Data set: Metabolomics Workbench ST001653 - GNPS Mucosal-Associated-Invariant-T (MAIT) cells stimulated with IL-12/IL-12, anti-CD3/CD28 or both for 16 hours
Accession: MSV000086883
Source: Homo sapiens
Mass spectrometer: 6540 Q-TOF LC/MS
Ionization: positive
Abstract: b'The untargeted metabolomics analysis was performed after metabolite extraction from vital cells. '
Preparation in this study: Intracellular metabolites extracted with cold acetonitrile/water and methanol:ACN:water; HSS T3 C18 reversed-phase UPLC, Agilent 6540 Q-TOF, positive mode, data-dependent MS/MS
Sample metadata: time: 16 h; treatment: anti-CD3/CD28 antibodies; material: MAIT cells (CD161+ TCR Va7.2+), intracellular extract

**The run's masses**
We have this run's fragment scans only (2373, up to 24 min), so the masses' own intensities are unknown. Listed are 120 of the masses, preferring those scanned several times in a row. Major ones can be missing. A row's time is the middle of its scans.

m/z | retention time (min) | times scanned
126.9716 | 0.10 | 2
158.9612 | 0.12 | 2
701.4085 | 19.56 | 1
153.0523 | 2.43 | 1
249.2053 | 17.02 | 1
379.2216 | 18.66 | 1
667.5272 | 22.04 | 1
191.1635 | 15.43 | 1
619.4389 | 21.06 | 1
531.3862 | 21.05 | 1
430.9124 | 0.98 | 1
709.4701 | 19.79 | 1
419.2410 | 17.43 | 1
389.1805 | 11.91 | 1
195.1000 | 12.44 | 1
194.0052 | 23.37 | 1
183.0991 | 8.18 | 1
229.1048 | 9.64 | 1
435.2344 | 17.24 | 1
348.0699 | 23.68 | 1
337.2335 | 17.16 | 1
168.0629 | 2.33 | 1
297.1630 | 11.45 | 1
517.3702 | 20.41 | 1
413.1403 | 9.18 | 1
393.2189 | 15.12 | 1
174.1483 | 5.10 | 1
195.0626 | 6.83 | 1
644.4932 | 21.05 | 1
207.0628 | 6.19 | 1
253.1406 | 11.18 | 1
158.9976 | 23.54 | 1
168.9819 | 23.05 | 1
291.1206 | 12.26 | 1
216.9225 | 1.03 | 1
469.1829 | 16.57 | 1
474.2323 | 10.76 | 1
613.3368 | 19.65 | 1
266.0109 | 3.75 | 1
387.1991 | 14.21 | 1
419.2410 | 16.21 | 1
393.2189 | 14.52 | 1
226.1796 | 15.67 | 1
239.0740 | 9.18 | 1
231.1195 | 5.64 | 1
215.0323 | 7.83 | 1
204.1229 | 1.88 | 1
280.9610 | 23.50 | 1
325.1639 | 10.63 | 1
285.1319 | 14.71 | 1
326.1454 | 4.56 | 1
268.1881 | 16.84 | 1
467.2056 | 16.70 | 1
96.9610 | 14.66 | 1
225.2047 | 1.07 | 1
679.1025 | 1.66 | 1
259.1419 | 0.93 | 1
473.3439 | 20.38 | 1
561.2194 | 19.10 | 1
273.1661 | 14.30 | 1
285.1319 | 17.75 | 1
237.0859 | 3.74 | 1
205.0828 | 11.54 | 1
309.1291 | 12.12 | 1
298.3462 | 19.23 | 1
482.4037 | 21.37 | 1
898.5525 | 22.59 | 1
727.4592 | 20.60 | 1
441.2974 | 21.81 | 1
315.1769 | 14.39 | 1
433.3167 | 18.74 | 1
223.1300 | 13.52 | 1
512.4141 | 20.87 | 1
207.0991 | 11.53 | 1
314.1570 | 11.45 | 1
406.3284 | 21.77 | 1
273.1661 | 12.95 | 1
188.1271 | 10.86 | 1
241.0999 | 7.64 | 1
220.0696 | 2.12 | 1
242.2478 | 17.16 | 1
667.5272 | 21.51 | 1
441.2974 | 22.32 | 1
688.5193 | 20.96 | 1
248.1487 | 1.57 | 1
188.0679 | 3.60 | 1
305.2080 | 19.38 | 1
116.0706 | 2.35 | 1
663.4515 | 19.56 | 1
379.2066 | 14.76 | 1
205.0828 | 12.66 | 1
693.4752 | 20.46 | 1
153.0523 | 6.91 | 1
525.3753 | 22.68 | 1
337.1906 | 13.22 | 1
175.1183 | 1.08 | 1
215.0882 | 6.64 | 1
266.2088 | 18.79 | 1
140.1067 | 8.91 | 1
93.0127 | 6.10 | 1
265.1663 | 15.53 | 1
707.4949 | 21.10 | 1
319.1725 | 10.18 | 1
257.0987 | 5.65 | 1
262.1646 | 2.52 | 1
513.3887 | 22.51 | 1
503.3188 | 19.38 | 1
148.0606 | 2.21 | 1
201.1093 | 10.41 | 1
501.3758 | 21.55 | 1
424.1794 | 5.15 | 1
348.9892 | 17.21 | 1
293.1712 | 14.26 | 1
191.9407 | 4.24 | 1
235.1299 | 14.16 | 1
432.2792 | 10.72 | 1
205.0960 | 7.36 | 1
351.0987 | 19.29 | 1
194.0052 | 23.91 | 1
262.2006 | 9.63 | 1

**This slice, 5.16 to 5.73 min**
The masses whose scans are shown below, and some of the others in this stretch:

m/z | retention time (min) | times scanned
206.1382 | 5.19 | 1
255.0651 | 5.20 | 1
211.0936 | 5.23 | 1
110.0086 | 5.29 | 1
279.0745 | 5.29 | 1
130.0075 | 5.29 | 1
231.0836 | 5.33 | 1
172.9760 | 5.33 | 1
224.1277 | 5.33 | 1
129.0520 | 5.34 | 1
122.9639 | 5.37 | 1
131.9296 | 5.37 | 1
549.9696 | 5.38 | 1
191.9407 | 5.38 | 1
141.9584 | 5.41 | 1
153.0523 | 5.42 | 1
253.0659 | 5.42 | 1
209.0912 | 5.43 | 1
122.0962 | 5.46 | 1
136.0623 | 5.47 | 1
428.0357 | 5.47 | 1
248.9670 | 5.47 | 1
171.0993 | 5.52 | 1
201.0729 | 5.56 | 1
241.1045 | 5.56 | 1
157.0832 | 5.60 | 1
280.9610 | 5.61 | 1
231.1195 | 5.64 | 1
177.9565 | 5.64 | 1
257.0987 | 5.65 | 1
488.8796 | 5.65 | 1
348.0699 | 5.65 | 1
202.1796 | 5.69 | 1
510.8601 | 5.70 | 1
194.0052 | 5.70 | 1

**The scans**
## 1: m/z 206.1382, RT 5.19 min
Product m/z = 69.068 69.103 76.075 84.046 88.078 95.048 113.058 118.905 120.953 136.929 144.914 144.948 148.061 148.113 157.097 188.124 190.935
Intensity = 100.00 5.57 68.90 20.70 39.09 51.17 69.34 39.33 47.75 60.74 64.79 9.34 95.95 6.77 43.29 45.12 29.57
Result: Tentative composition C9H20NO4+. Some main peaks are unassigned, so the spectrum may be mixed.

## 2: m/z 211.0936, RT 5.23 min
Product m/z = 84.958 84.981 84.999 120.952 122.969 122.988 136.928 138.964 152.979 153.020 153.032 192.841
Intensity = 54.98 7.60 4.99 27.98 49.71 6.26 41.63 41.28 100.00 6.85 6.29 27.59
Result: Tentative composition C9H16NaO4+. This ion alone may not settle the call. Some main peaks are unassigned, so the spectrum may be mixed.

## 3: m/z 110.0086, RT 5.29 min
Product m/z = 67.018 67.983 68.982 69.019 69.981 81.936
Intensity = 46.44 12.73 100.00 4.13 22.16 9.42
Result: Reads as inorganic or metal-containing ion.

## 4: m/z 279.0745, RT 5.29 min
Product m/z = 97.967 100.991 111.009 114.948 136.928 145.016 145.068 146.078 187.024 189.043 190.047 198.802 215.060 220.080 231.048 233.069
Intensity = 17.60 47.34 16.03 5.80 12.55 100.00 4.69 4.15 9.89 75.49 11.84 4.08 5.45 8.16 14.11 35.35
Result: Reads as metal adduct ion.

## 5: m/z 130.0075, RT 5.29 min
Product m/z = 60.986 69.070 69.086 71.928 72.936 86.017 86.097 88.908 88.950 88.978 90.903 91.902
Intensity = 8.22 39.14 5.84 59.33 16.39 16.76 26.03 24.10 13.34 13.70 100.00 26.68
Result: Reads as inorganic or metal-containing ion.

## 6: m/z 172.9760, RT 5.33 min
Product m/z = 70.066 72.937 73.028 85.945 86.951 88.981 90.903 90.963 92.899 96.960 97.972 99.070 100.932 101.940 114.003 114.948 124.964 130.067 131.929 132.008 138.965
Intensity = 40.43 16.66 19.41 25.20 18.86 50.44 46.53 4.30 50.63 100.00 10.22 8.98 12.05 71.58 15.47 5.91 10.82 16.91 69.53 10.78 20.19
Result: Reads as inorganic or metal-containing ion.

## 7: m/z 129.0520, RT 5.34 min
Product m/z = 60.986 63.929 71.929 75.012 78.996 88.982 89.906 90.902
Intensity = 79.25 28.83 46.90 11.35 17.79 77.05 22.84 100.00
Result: Reads as inorganic or metal-containing ion.

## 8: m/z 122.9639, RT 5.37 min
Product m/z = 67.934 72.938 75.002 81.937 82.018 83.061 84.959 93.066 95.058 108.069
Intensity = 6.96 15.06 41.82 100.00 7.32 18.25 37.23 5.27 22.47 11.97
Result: Reads as inorganic or metal-containing ion. A better scan would help confirm this.

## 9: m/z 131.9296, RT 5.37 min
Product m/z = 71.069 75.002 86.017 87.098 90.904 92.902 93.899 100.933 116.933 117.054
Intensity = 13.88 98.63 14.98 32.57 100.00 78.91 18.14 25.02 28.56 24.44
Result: Reads as inorganic or metal-containing ion. A better scan would help confirm this.

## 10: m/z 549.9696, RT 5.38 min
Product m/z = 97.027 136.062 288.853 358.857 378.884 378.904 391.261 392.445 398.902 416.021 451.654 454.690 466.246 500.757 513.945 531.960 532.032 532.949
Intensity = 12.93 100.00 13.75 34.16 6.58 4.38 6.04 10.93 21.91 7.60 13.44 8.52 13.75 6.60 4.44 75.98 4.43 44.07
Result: Reads as inorganic or metal-containing ion.

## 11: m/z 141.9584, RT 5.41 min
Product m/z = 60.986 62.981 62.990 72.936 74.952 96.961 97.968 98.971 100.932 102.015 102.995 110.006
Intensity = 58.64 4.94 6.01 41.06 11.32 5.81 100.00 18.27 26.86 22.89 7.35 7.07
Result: Reads as inorganic or metal-containing ion.

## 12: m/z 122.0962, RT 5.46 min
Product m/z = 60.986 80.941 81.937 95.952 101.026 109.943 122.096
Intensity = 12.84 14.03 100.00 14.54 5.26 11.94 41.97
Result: Tentative composition C8H12N+. A better scan would help confirm this. Some main peaks are unassigned, so the spectrum may be mixed.

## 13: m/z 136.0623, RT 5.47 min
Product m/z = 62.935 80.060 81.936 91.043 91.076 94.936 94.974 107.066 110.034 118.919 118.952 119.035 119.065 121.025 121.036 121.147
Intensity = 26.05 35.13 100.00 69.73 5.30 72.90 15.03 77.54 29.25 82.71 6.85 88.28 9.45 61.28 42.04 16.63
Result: Tentative composition C5H6N5+. A better scan would help confirm this. Some main peaks are unassigned, so the spectrum may be mixed.

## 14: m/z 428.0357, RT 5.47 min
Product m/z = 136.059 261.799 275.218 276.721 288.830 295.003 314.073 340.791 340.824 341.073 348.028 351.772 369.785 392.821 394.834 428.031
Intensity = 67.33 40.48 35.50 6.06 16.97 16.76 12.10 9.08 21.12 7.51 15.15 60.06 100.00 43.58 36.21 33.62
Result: Reads as inorganic or metal-containing ion.

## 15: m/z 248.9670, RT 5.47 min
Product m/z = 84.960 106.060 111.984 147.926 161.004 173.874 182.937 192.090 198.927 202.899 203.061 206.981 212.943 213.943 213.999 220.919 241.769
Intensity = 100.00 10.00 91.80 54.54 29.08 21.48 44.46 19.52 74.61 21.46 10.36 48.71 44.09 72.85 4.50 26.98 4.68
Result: Reads as inorganic or metal-containing ion.

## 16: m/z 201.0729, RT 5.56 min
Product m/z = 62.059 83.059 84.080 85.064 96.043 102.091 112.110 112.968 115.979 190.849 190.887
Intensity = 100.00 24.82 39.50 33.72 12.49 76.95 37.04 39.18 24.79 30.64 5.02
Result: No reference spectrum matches. No confident formula. By mass alone: 62.059 C2H8NO+.

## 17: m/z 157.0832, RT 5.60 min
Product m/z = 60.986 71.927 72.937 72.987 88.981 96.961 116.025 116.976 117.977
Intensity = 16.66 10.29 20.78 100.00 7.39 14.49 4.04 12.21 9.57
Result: Reads as inorganic or metal-containing ion.

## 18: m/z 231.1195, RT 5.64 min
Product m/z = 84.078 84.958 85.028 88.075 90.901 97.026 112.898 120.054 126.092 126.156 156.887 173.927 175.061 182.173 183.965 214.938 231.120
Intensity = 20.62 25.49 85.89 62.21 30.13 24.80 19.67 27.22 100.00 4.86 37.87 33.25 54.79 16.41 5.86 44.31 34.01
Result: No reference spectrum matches. No confident formula. By mass alone: 88.075 C4H10NO+.

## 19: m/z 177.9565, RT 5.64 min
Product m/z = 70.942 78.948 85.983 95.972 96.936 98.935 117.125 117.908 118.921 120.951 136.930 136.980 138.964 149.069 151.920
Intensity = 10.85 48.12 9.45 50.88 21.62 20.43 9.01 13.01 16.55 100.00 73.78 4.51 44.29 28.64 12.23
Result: Reads as inorganic or metal-containing ion.

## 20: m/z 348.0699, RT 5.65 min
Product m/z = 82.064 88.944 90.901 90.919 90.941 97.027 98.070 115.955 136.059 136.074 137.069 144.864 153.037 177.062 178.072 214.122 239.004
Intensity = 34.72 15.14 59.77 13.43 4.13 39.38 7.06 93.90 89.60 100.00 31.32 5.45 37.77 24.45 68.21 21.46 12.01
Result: [M+H]+ of C10H14N5O7P; a weak lead is adenosine 5'-monophosphate, Nc1ncnc2c1ncn2C1OC(COP(=O)(O)O)C(O)C1O or something close to it. Likely class: Purine nucleotides.
Peak formulas, by exact mass:
- 177.062 C4H9N4O4+
- 97.027 C3H3N3O+•
Ranked candidates for C10H14N5O7P [M+H]+:
- adenosine 5'-monophosphate, Nc1ncnc2c1ncn2C1OC(COP(=O)(O)O)C(O)C1O (44%)
- 7-(5-O-phosphono-ribofuranosyl)-7H-purin-2-amine, N=c1nc2ncn(C3OC(COP(=O)(O)O)C(O)C3O)c2c[nH]1 (4%)
- 2'-Adenylic acid, Nc1ncnc2c1ncn2C1OC(CO)C(O)C1OP(=O)(O)O (4%)
- none of these (48%)

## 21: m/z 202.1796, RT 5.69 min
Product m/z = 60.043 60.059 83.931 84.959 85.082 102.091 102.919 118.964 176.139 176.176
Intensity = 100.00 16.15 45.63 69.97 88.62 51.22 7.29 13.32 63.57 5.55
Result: Tentative composition C11H24NO2+. Some main peaks are unassigned, so the spectrum may be mixed.

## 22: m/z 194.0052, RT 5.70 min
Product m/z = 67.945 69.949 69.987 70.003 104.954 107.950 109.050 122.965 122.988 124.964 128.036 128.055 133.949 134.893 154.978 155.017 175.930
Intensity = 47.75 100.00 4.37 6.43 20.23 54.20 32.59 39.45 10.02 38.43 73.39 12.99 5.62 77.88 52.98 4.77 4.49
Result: Reads as inorganic or metal-containing ion.

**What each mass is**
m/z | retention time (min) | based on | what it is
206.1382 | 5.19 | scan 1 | tentatively C9H20NO4+ (the spectrum may be mixed)
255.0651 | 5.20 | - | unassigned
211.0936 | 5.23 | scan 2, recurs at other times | tentatively C9H16NaO4+ (the spectrum may be mixed) (perhaps background, or a peak's tail)
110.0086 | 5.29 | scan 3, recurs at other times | probably an inorganic or metal-containing ion (perhaps background, or a peak's tail)
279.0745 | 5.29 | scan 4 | probably a metal adduct ion
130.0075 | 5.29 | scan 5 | probably an inorganic or metal-containing ion
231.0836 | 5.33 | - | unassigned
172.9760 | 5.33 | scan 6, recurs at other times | probably an inorganic or metal-containing ion (perhaps background, or a peak's tail)
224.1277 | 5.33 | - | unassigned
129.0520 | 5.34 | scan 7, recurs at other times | probably an inorganic or metal-containing ion (perhaps background, or a peak's tail)
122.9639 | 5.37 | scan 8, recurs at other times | probably an inorganic or metal-containing ion (perhaps background, or a peak's tail)
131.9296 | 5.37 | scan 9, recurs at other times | probably an inorganic or metal-containing ion (perhaps background, or a peak's tail)
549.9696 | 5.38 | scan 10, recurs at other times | probably an inorganic or metal-containing ion (perhaps background, or a peak's tail)
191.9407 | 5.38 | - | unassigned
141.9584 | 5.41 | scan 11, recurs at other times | probably an inorganic or metal-containing ion (perhaps background, or a peak's tail)
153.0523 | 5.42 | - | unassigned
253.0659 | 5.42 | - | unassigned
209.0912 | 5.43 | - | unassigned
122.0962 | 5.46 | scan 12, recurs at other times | tentatively C8H12N+ (the spectrum may be mixed) (perhaps background, or a peak's tail)
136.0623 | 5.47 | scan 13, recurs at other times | tentatively C5H6N5+ (the spectrum may be mixed) (perhaps background, or a peak's tail)
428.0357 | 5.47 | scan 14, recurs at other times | probably an inorganic or metal-containing ion (perhaps background, or a peak's tail)
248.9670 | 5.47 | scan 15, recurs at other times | probably an inorganic or metal-containing ion (perhaps background, or a peak's tail)
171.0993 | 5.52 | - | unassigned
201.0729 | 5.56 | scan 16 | unassigned
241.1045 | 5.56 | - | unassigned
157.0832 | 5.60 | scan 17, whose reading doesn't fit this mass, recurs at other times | unassigned (perhaps background, or a peak's tail)
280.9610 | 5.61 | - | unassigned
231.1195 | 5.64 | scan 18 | unassigned
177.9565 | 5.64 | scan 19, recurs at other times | probably an inorganic or metal-containing ion (perhaps background, or a peak's tail)
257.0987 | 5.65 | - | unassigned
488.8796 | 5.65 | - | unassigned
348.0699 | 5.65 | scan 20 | tentatively adenosine 5'-monophosphate or an isomer, C10H14N5O7P [M+H]+
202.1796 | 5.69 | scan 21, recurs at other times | tentatively C11H24NO2+ (the spectrum may be mixed) (perhaps background, or a peak's tail)
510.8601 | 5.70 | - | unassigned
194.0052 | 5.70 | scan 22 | probably an inorganic or metal-containing ion